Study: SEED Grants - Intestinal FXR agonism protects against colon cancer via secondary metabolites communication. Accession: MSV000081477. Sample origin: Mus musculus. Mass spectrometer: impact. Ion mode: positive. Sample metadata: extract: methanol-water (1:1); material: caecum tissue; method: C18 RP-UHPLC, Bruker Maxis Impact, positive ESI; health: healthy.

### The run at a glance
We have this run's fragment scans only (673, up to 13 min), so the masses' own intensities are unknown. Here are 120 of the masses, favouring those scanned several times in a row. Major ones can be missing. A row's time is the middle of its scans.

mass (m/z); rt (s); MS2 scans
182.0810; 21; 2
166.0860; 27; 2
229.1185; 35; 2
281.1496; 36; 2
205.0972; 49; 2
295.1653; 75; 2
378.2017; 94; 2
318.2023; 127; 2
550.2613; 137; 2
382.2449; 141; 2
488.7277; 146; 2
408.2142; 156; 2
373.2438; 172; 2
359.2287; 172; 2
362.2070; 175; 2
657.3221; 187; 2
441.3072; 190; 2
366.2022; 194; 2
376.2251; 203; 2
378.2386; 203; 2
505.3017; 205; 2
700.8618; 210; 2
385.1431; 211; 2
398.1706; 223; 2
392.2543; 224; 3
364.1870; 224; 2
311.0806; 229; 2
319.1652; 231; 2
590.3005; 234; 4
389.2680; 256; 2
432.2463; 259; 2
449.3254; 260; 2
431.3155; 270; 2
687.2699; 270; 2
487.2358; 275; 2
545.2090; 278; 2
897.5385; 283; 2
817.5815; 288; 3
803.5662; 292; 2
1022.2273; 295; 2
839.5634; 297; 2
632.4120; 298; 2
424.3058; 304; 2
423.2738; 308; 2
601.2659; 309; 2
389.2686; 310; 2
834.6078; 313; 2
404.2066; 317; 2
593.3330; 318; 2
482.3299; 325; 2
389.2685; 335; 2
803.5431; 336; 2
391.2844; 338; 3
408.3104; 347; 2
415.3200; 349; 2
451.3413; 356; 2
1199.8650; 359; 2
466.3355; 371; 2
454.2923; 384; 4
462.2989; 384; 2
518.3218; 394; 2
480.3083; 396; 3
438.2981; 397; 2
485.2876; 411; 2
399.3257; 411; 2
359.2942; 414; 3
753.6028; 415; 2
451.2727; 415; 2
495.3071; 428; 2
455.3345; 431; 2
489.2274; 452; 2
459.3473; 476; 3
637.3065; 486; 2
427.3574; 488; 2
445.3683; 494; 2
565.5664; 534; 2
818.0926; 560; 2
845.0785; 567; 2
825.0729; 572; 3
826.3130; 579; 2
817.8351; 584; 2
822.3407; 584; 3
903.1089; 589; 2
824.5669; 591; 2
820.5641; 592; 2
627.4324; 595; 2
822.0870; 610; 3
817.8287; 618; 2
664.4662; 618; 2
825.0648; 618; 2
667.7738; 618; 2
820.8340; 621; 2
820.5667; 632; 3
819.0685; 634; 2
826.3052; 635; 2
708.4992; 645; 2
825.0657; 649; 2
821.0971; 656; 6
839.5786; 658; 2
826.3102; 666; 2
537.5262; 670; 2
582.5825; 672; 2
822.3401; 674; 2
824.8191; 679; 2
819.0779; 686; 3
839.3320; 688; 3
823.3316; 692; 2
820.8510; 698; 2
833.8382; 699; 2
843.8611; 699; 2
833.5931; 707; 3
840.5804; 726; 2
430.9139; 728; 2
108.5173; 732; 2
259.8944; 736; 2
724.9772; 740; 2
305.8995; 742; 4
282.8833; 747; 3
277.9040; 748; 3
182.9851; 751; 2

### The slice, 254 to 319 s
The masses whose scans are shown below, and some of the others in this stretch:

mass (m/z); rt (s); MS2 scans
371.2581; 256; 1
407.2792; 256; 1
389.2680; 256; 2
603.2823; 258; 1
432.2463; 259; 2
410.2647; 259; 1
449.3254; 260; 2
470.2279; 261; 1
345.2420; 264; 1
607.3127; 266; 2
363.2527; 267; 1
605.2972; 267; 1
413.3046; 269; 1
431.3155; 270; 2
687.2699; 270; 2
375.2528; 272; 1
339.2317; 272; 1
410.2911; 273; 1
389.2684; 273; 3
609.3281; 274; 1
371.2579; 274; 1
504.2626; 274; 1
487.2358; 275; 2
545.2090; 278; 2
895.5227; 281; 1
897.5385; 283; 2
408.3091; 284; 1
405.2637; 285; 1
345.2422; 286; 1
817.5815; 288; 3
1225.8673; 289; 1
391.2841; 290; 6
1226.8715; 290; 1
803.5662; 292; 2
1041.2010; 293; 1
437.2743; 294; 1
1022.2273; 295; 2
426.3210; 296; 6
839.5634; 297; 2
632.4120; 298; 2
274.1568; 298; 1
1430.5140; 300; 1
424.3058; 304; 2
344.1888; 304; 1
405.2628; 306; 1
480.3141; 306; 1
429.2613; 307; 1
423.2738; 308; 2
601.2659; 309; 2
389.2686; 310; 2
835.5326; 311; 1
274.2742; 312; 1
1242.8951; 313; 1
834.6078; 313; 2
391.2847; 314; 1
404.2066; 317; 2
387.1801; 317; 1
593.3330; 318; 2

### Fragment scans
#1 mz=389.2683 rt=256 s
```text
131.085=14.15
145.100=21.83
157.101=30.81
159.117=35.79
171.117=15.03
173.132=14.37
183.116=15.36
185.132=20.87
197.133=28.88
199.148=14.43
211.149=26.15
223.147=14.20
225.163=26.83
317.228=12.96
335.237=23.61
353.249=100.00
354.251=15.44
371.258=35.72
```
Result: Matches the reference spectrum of 3alpha,6beta,7beta,12alpha-Tetrahydroxy-5beta-cholan-24-oic Acid. Formula C24H40O6, ion [M+H-2H2O]+, structure CC(CCC(=O)O)C1CCC2C3C(O)C(O)C4CC(O)CCC4(C)C3CC(O)C12C. Alternative with the same formula: 1beta-Hydroxycholic acid (CC(CCC(=O)O)C1CCC2C3C(O)CC4CC(O)CC(O)C4(C)C3CC(O)C12C). Class: Lipids and lipid-like molecules / Steroids and steroid derivatives.
Assigned peaks: 131.085 C10H11+ | 145.100 C11H13+ | 157.101 C12H13+ | 159.117 C12H15+ | 171.117 C13H15+ | 173.132 C13H17+ | 183.116 C14H15+ | 185.132 C14H17+ | 199.148 C15H19+ | 225.163 C17H21+ | 335.237 C24H31O+ (3 H2O lost) | 371.258 C24H35O3+ (H2O lost)

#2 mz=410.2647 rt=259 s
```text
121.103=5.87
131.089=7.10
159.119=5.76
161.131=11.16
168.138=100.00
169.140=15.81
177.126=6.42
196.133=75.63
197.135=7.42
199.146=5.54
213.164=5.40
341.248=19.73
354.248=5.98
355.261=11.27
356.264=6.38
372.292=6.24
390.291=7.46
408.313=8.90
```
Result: Best ion formula, uncertain: C21H36N3O5+. Confidence 0.76.
Assigned peaks: 168.138 C10H18NO+ | 196.133 C11H18NO2+

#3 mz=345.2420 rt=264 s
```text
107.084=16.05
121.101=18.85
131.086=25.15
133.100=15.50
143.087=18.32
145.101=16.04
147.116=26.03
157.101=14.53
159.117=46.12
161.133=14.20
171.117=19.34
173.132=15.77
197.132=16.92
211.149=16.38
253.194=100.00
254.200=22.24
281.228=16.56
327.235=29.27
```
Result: Level 3: related to the [M+H-H2O]+ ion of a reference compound, CC1(C(=O)O)CCCC2(C)C1CCC13CC(CCC21)C1(CO)OC31, with +C2H4 (+28.0313 Da). (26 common, 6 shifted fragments) That gives C22H33O3+. The scaffold is a hypothesis.
Assigned peaks: 121.101 C9H13+ | 131.086 C10H11+ | 133.100 C10H13+ | 145.101 C11H13+ | 147.116 C11H15+ | 157.101 C12H13+ | 159.117 C12H15+ | 161.133 C12H17+ | 171.117 C13H15+ | 173.132 C13H17+ | 197.132 C15H17+ | 253.194 C19H25+ (C3H8O3 lost)

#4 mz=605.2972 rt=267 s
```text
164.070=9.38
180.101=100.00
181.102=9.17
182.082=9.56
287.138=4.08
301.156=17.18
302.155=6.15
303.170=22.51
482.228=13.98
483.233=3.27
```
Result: Ion C33H41N4O7+, likely [M+H]+ of C33H40N4O7; structure open. Confidence 0.92.
Assigned peaks: 164.070 C9H10NO2+ | 180.101 C10H14NO2+ | 287.138 C16H19N2O3+ | 301.156 C20H19N3+• | 303.170 C17H23N2O3+ | 482.228 C26H32N3O6+

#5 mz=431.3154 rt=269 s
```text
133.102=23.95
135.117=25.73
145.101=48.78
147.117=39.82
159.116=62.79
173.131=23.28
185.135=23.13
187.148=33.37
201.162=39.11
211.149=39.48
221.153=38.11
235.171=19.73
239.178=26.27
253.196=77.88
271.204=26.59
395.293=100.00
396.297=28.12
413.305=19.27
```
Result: Ion formula C27H43O4+; adduct and structure open. Confidence 1.00. Likely class: Steroids and steroid derivatives.
Assigned peaks: 135.117 C10H15+ | 145.101 C11H13+ | 147.117 C11H15+ | 159.116 C12H15+ | 173.131 C13H17+ | 187.148 C14H19+ | 221.153 C14H21O2+ | 239.178 C18H23+ | 271.204 C19H27O+ | 395.293 C27H39O2+ (2 H2O lost) | 413.305 C27H41O3+ (H2O lost)

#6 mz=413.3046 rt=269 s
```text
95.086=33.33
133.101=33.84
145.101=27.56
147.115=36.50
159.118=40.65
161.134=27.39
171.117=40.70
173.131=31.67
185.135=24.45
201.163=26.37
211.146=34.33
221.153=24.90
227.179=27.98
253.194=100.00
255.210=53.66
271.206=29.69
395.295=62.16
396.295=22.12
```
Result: Ion formula C27H41O3+; adduct and structure open. Confidence 1.00. Likely class: Steroids and steroid derivatives.
Assigned peaks: 95.086 C7H11+ | 133.101 C10H13+ | 145.101 C11H13+ | 171.117 C13H15+ | 201.163 C15H21+ | 221.153 C14H21O2+ | 227.179 C17H23+ | 253.194 C19H25+ | 255.210 C19H27+ | 271.206 C19H27O+ | 395.295 C27H39O2+ (H2O lost)

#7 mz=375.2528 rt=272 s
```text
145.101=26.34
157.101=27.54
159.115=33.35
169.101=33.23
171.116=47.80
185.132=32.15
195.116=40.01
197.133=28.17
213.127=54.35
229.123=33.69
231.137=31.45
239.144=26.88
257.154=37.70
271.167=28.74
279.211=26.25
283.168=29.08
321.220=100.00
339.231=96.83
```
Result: Level 3: related to the [M+H-H2O]+ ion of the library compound, CC(C=CC(=O)O)C1CCC2C3C(O)C(O)C4CC(O)CCC4(C)C3CCC12C, with -CH2 (-14.0157 Da). 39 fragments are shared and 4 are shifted. That gives C23H35O4+.
Assigned peaks: 145.101 C11H13+ | 157.101 C12H13+ | 169.101 C13H13+ | 171.116 C13H15+ | 185.132 C14H17+ | 195.116 C15H15+ | 213.127 C15H17O+ | 231.137 C15H19O2+ | 279.211 C21H27+ | 321.220 C23H29O+ (3 H2O lost) | 339.231 C23H31O2+ (2 H2O lost)

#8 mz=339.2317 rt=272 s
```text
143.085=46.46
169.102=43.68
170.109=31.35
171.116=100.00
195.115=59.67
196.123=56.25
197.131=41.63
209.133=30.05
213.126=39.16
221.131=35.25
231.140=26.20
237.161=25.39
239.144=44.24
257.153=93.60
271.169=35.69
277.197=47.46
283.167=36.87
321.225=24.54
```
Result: Precursor loses C5H8 to 271.169. Low-mass fragments fit 171.116 C13H15+, 143.085 C11H11+. Formula: undetermined. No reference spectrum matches.

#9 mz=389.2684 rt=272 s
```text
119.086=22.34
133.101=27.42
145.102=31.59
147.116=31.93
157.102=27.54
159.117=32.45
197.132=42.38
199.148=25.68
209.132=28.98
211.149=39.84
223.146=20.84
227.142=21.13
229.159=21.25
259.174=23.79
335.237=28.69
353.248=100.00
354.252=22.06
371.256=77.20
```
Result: Ion formula C24H37O4+; adduct and structure open. Confidence 1.00. Likely class: Steroids and steroid derivatives.
Assigned peaks: 119.086 C9H11+ | 133.101 C10H13+ | 145.102 C11H13+ | 147.116 C11H15+ | 159.117 C12H15+ | 197.132 C15H17+ | 199.148 C15H19+ | 209.132 C16H17+ | 227.142 C16H19O+ | 335.237 C24H31O+ (3 H2O lost) | 353.248 C24H33O2+ (2 H2O lost) | 371.256 C24H35O3+ (H2O lost)

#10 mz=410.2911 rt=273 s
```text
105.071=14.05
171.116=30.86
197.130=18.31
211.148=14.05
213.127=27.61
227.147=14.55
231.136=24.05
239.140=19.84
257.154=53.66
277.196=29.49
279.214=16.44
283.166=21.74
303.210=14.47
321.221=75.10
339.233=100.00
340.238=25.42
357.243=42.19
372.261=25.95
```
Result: Low-mass fragments fit 171.116 C13H15+. Formula: undetermined. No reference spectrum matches.

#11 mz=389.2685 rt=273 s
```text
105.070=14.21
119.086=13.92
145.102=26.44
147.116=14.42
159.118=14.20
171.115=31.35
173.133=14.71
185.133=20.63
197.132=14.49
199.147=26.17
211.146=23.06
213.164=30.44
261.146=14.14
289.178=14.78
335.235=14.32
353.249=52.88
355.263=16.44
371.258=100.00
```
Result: Ion C24H37O4+, likely [M+H]+ of C24H36O4; structure open. Confidence 0.94. Likely class: Steroids and steroid derivatives.
Assigned peaks: 105.070 C8H9+ | 119.086 C9H11+ | 145.102 C11H13+ | 147.116 C11H15+ | 173.133 C13H17+ | 185.133 C14H17+ | 197.132 C15H17+ | 199.147 C15H19+ | 213.164 C16H21+ | 289.178 C18H25O3+ | 335.235 C24H31O+ (3 H2O lost) | 371.258 C24H35O3+ (H2O lost)

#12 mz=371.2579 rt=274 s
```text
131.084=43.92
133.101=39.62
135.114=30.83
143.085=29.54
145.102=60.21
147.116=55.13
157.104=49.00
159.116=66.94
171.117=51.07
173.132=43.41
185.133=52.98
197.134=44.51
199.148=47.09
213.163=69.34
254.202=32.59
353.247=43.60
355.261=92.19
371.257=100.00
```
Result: Comes out with scan 11, and together they fit one molecule, C24H36O4, as [M+H]+ there and [M+H-H2O]+ here. The ion is then C24H35O3+.
Assigned peaks: 131.084 C10H11+ | 133.101 C10H13+ | 143.085 C11H11+ | 147.116 C11H15+ | 159.116 C12H15+ | 171.117 C13H15+ | 173.132 C13H17+ | 185.133 C14H17+ | 199.148 C15H19+ | 213.163 C16H21+ | 254.202 C19H26+• | 353.247 C24H33O2+ (H2O lost) | 371.257 C24H35O3+ (precursor)

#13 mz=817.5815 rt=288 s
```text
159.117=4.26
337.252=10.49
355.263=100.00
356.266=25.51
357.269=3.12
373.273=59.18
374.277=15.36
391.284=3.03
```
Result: Ion formula C48H81O10+; adduct and structure open. Confidence 1.00.
Assigned peaks: 159.117 C12H15+ | 337.252 C24H33O+ | 355.263 C24H35O2+ | 373.273 C24H37O3+

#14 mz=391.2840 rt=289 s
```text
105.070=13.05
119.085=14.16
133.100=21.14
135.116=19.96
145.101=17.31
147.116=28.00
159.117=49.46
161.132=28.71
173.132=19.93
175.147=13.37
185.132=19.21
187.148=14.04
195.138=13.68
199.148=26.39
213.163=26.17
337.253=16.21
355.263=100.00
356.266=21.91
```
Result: Ion formula C24H39O4+; adduct and structure open. Confidence 1.00. Likely class: Steroids and steroid derivatives.
Assigned peaks: 105.070 C8H9+ | 119.085 C9H11+ | 133.100 C10H13+ | 135.116 C10H15+ | 145.101 C11H13+ | 147.116 C11H15+ | 159.117 C12H15+ | 161.132 C12H17+ | 173.132 C13H17+ | 175.147 C13H19+ | 185.132 C14H17+ | 187.148 C14H19+ | 195.138 C12H19O2+ | 199.148 C15H19+ | 213.163 C16H21+ | 355.263 C24H35O2+ (2 H2O lost)

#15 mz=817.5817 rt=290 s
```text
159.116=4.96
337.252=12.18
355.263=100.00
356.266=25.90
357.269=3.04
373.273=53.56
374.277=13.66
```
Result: Ion formula C48H81O10+; adduct and structure open. Confidence 1.00. Likely class: Steroids and steroid derivatives.
Assigned peaks: 159.116 C12H15+ | 337.252 C24H33O+ | 355.263 C24H35O2+ | 373.273 C24H37O3+

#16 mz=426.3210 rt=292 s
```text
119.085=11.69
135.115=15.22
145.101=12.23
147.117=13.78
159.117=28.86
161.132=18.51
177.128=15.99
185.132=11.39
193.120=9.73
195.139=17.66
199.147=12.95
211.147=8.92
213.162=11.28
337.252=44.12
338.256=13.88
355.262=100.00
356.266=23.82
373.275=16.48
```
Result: cholic acid, CC(CCC(=O)O)C1CCC2C3C(O)CC4CC(O)CCC4(C)C3CC(O)C12C or a close isomer (C24H40O5, [M+NH4]+). Confidence 0.94. Likely class: Steroids and steroid derivatives.
Chance of each structure for C24H40O5 [M+NH4]+: cholic acid, CC(CCC(=O)O)C1CCC2C3C(O)CC4CC(O)CCC4(C)C3CC(O)C12C (0.43) | Muricholic acid, CC(CCC(=O)O)C1CCC2C3C(O)C(O)C4CC(O)CCC4(C)C3CCC12C (0.10) | CC(CCC(=O)O)C1C(O)CC2C3C(O)CC4CCCCC4(C)C3CC(O)C21C (0.07) | CC(CCC(=O)O)C1CC(O)C2C3CCC4CC(O)CCC4(C)C3C(O)CC12C (0.05) | 1,3,12-Trihydroxycholan-24-oic acid, CC(CCC(=O)O)C1CCC2C3CCC4CC(O)CC(O)C4(C)C3CC(O)C12C (0.04) | not listed (0.31)
Assigned peaks: 119.085 C9H11+ | 145.101 C11H13+ | 147.117 C11H15+ | 159.117 C12H15+ | 161.132 C12H17+ | 177.128 C12H17O+ | 185.132 C14H17+ | 199.147 C15H19+ | 211.147 C16H19+ | 213.162 C16H21+ | 337.252 C24H33O+ | 355.262 C24H35O2+

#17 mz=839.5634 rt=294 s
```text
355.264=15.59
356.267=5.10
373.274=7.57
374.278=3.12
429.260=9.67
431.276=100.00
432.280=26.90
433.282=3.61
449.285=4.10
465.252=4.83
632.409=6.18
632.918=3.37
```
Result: Elutes with scan 16, and the two masses fit one molecule, C24H40O5, as [M+NH4]+ there and [2M+Na]+ here. So this ion is probably C48H80NaO10+.
Assigned peaks: 373.274 C24H37O3+ | 429.260 C24H38NaO5+ | 431.276 C24H40NaO5+ | 449.285 C24H42NaO6+

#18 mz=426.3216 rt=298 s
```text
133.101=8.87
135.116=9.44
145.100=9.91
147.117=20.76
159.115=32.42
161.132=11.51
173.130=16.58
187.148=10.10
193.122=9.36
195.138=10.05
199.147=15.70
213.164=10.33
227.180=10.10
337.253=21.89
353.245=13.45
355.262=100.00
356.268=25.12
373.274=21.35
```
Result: cholic acid, CC(CCC(=O)O)C1CCC2C3C(O)CC4CC(O)CCC4(C)C3CC(O)C12C or a close isomer (C24H40O5, [M+NH4]+). Confidence 0.95. Likely class: Steroids and steroid derivatives.
Chance of each structure for C24H40O5 [M+NH4]+: cholic acid, CC(CCC(=O)O)C1CCC2C3C(O)CC4CC(O)CCC4(C)C3CC(O)C12C (0.43) | Muricholic acid, CC(CCC(=O)O)C1CCC2C3C(O)C(O)C4CC(O)CCC4(C)C3CCC12C (0.10) | CC(CCC(=O)O)C1C(O)CC2C3C(O)CC4CCCCC4(C)C3CC(O)C21C (0.07) | CC(CCC(=O)O)C1CC(O)C2C3CCC4CC(O)CCC4(C)C3C(O)CC12C (0.05) | 1,3,12-Trihydroxycholan-24-oic acid, CC(CCC(=O)O)C1CCC2C3CCC4CC(O)CC(O)C4(C)C3CC(O)C12C (0.04) | not listed (0.31)
Assigned peaks: 133.101 C10H13+ | 135.116 C10H15+ | 145.100 C11H13+ | 147.117 C11H15+ | 161.132 C12H17+ | 187.148 C14H19+ | 193.122 C12H17O2+ | 195.138 C12H19O2+ | 199.147 C15H19+ | 213.164 C16H21+ | 355.262 C24H35O2+

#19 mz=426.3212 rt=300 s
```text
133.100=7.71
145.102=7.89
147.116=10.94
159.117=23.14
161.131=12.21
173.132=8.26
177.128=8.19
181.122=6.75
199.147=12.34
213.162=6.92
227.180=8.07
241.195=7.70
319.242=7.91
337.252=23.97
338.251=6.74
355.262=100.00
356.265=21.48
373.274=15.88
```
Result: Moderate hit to cholic acid, C1C(O)CCC2(C)C1CC(O)C1C2CC(O)C2(C)C(C(C)CCC(=O)O)CCC12; C24H40O5 as [M+NH4]+. The formula is firmer than the structure. Belongs to Lipids and lipid-like molecules / Steroids and steroid derivatives.
Assigned peaks: 133.100 C10H13+ | 145.102 C11H13+ | 147.116 C11H15+ | 159.117 C12H15+ | 161.131 C12H17+ | 173.132 C13H17+ | 181.122 C11H17O2+ | 199.147 C15H19+ | 213.162 C16H21+ | 227.180 C17H23+ | 337.252 C24H33O+ | 355.262 C24H35O2+ | 373.274 C24H37O3+ (2 H2O + NH3 lost)

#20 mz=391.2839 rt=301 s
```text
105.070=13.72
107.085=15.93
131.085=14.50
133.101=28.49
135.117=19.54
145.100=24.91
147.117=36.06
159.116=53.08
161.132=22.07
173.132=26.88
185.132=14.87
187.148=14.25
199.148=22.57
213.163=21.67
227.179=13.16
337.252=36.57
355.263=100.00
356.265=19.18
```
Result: Ion formula C24H39O4+; adduct and structure open. Confidence 1.00. Likely class: Steroids and steroid derivatives.
Assigned peaks: 105.070 C8H9+ | 107.085 C8H11+ | 131.085 C10H11+ | 133.101 C10H13+ | 135.117 C10H15+ | 145.100 C11H13+ | 147.117 C11H15+ | 159.116 C12H15+ | 161.132 C12H17+ | 173.132 C13H17+ | 185.132 C14H17+ | 187.148 C14H19+ | 199.148 C15H19+ | 213.163 C16H21+ | 227.179 C17H23+ | 337.252 C24H33O+ (3 H2O lost) | 355.263 C24H35O2+ (2 H2O lost)

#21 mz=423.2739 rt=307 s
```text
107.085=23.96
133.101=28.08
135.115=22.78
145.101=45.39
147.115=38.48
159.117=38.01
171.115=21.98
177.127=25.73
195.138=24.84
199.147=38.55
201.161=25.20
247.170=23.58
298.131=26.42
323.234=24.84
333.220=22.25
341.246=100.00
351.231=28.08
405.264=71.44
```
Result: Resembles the [M+H]+ spectrum of 12-Ketolithocholic acid (CC(CCC(=O)O)C1CCC2C3CCC4CC(O)CCC4(C)C3CC(=O)C12C, m/z 391.2843); the precursor differs by +O2. (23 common, 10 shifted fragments) Likely C24H38O6, observed as [M+H]+. The formula is firmer than the structure.
Assigned peaks: 107.085 C8H11+ | 133.101 C10H13+ | 145.101 C11H13+ | 159.117 C12H15+ | 195.138 C12H19O2+ | 199.147 C15H19+ | 341.246 C23H33O2+ | 351.231 C24H31O2+ | 405.264 C24H37O5+ (H2O lost)

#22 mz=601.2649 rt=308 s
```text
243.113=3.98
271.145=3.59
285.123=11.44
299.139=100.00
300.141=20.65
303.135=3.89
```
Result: Ion formula C33H37N4O7+; adduct and structure open. Confidence 0.95. Likely class: Tetrapyrroles and derivatives.
Assigned peaks: 285.123 C16H17N2O3+ | 299.139 C17H19N2O3+

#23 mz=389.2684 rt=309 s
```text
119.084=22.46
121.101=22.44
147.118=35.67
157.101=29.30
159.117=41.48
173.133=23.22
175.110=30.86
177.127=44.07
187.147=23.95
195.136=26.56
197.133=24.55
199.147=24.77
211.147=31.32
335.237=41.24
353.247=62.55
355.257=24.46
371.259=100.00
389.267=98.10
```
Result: [M+H]+ of C24H36O4; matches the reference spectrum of CC(CCC(=O)O)C1CCC2C3CC(=O)C4CC(=O)CCC4(C)C3CCC12C.
Assigned peaks: 121.101 C9H13+ | 157.101 C12H13+ | 159.117 C12H15+ | 173.133 C13H17+ | 177.127 C12H17O+ | 197.133 C15H17+ | 199.147 C15H19+ | 211.147 C16H19+ | 335.237 C24H31O+ (3 H2O lost) | 353.247 C24H33O2+ (2 H2O lost) | 389.267 C24H37O4+ (precursor)

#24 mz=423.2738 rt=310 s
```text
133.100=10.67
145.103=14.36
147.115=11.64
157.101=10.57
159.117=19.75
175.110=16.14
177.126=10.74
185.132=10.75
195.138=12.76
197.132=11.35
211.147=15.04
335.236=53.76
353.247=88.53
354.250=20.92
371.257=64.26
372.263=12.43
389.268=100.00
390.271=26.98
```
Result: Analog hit: 3alpha,6beta,7beta,12alpha-Tetrahydroxy-5beta-cholan-24-oic Acid | CC(CCC(=O)O)C1CCC2C3C(O)C(O)C4CC(O)CCC4(C)C3CC(O)C12C | [M+H]+ | delta -2.0157 | -H2. (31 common, 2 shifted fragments) Formula C24H38O6, [M+H]+. The formula is firmer than the structure.
Assigned peaks: 133.100 C10H13+ | 157.101 C12H13+ | 159.117 C12H15+ | 177.126 C12H17O+ | 185.132 C14H17+ | 195.138 C12H19O2+ | 197.132 C15H17+ | 211.147 C16H19+

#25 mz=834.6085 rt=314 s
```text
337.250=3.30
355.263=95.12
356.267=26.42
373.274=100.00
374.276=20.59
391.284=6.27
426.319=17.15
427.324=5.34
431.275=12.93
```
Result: Ion formula C48H84NO10+; adduct and structure open. Confidence 0.97. Likely class: Steroids and steroid derivatives.
Assigned peaks: 355.263 C24H35O2+ | 373.274 C24H37O3+ | 391.284 C24H39O4+ | 426.319 C24H44NO5+

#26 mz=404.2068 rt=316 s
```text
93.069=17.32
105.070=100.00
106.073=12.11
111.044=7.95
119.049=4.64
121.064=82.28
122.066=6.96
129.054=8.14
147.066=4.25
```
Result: Ion C22H30NO6+, likely [M+NH4]+ of C22H26O6; structure open. Confidence 0.99.
Chance of each structure for C22H26O6 [M+NH4]+: Cc1ccc(C2OC3COC(c4ccc(C)cc4)OC3C(C(O)CO)O2)cc1 (0.46) | Cc1ccc(C2OCC(C(O)C(O)C3COC(c4ccc(C)cc4)O3)O2)cc1 (0.08) | Cc1ccccc1C1OC2COC(c3ccccc3C)OC2C(C(O)CO)O1 (0.05) | Cc1ccc(C2OCC(C3OC(c4ccc(C)cc4)OC3C(O)CO)O2)cc1 (0.05) | not listed (0.36)
Assigned peaks: 93.069 C7H9+ | 105.070 C8H9+ | 111.044 C6H7O2+ | 119.049 C8H7O+ | 121.064 C8H9O+ | 129.054 C6H9O3+ | 147.066 C6H11O4+

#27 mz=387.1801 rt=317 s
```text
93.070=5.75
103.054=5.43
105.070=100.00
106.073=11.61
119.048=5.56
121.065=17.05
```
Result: Comes out with scan 26, and the two masses fit one molecule, C22H26O6, as [M+NH4]+ there and [M+H]+ here. [M+H]+ of C22H26O6; best candidate, uncertain: Cc1ccc(C2OC3COC(c4ccc(C)cc4)OC3C(C(O)CO)O2)cc1. Confidence 0.51.
Chance of each structure for C22H26O6 [M+H]+: Cc1ccc(C2OC3COC(c4ccc(C)cc4)OC3C(C(O)CO)O2)cc1 (0.51) | Cc1ccc(C2OCC(C3OC(c4ccc(C)cc4)OC3C(O)CO)O2)cc1 (0.05) | Cc1ccc(C2OCC(C(O)C(O)C3COC(c4ccc(C)cc4)O3)O2)cc1 (0.04) | not listed (0.40)
Assigned peaks: 93.070 C7H9+ | 103.054 C8H7+ | 105.070 C8H9+ | 119.048 C8H7O+ | 121.065 C8H9O+

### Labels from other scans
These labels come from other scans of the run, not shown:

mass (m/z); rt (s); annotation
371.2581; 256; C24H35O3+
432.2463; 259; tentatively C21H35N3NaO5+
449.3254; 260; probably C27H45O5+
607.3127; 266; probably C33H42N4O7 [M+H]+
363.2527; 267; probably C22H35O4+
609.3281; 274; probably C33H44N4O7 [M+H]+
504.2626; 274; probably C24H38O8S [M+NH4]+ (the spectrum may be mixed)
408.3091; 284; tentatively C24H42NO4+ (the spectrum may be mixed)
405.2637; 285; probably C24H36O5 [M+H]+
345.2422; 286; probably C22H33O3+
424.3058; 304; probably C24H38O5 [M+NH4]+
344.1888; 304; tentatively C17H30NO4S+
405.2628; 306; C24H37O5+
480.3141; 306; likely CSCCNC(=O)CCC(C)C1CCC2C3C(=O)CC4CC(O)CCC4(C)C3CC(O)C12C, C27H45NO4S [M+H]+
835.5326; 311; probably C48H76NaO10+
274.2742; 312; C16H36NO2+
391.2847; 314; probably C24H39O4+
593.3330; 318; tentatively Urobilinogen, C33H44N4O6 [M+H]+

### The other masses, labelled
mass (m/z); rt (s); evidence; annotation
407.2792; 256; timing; probably [M+H-H2O]+ of the molecule that gives 389.2680 (C24H40O6)
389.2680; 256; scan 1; putatively 3alpha,6beta,7beta,12alpha-Tetrahydroxy-5beta-cholan-24-oic Acid or an isomer, C24H40O6 [M+H-2H2O]+
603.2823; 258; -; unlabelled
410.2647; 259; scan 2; tentatively C21H36N3O5+
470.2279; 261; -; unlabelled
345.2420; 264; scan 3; C22H33O3+
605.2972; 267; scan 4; probably C33H40N4O7 [M+H]+
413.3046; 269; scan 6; C27H41O3+
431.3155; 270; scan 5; C27H43O4+
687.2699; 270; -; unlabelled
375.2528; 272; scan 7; C23H35O4+
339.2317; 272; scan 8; unlabelled
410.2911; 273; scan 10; unlabelled
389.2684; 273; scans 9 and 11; probably C24H36O4 [M+H]+
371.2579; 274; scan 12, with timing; probably [M+H-H2O]+ of the molecule that gives 389.2684 (C24H36O4)
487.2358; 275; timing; probably [M+H]+ of the molecule that gives 504.2626 (C24H38O8S)
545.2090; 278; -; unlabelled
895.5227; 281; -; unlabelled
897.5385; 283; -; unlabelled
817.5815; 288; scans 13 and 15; C48H81O10+
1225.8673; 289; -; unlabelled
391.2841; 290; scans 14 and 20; C24H39O4+
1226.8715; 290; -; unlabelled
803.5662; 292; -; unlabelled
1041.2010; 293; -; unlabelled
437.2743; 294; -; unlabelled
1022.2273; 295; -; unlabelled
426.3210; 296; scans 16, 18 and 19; cholic acid or an isomer, C24H40O5 [M+NH4]+
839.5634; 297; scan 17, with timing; probably [2M+Na]+ of the molecule that gives 426.3210 (cholic acid or an isomer)
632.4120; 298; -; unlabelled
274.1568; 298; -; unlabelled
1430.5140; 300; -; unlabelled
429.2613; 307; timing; probably [M+Na]+ of the molecule that gives 424.3058 (C24H38O5)
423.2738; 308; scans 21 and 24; probably C24H38O6 [M+H]+
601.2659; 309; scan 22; C33H37N4O7+
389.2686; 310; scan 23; putatively CC(CCC(=O)O)C1CCC2C3CC(=O)C4CC(=O)CCC4(C)C3CCC12C, C24H36O4 [M+H]+
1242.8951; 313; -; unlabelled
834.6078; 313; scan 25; C48H84NO10+
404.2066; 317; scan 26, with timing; probably [M+NH4]+ of the molecule that gives 387.1801 (C22H26O6)
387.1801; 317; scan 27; tentatively Cc1ccc(C2OC3COC(c4ccc(C)cc4)OC3C(C(O)CO)O2)cc1, C22H26O6 [M+H]+

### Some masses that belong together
- At 256 s, 2 masses probably come from one molecule, putatively 3alpha,6beta,7beta,12alpha-Tetrahydroxy-5beta-cholan-24-oic Acid or an isomer (C24H40O6): 389.2680 [M+H-2H2O]+ and 407.2792 [M+H-H2O]+.
- At 273 s, 2 masses probably come from one molecule, C24H36O4: 389.2684 [M+H]+ and 371.2579 [M+H-H2O]+.
- At 274 s, 2 masses probably come from one molecule, C24H38O8S: 504.2626 [M+NH4]+ and 487.2358 [M+H]+.
- At 296 s, 2 masses probably come from one molecule, cholic acid or an isomer (C24H40O5): 426.3210 [M+NH4]+ and 839.5634 [2M+Na]+.
- At 304 s, 2 masses probably come from one molecule, C24H38O5: 424.3058 [M+NH4]+ and 429.2613 [M+Na]+.
- At 317 s, 2 masses probably come from one molecule, tentatively Cc1ccc(C2OC3COC(c4ccc(C)cc4)OC3C(C(O)CO)O2)cc1 (C22H26O6): 387.1801 [M+H]+ and 404.2066 [M+NH4]+.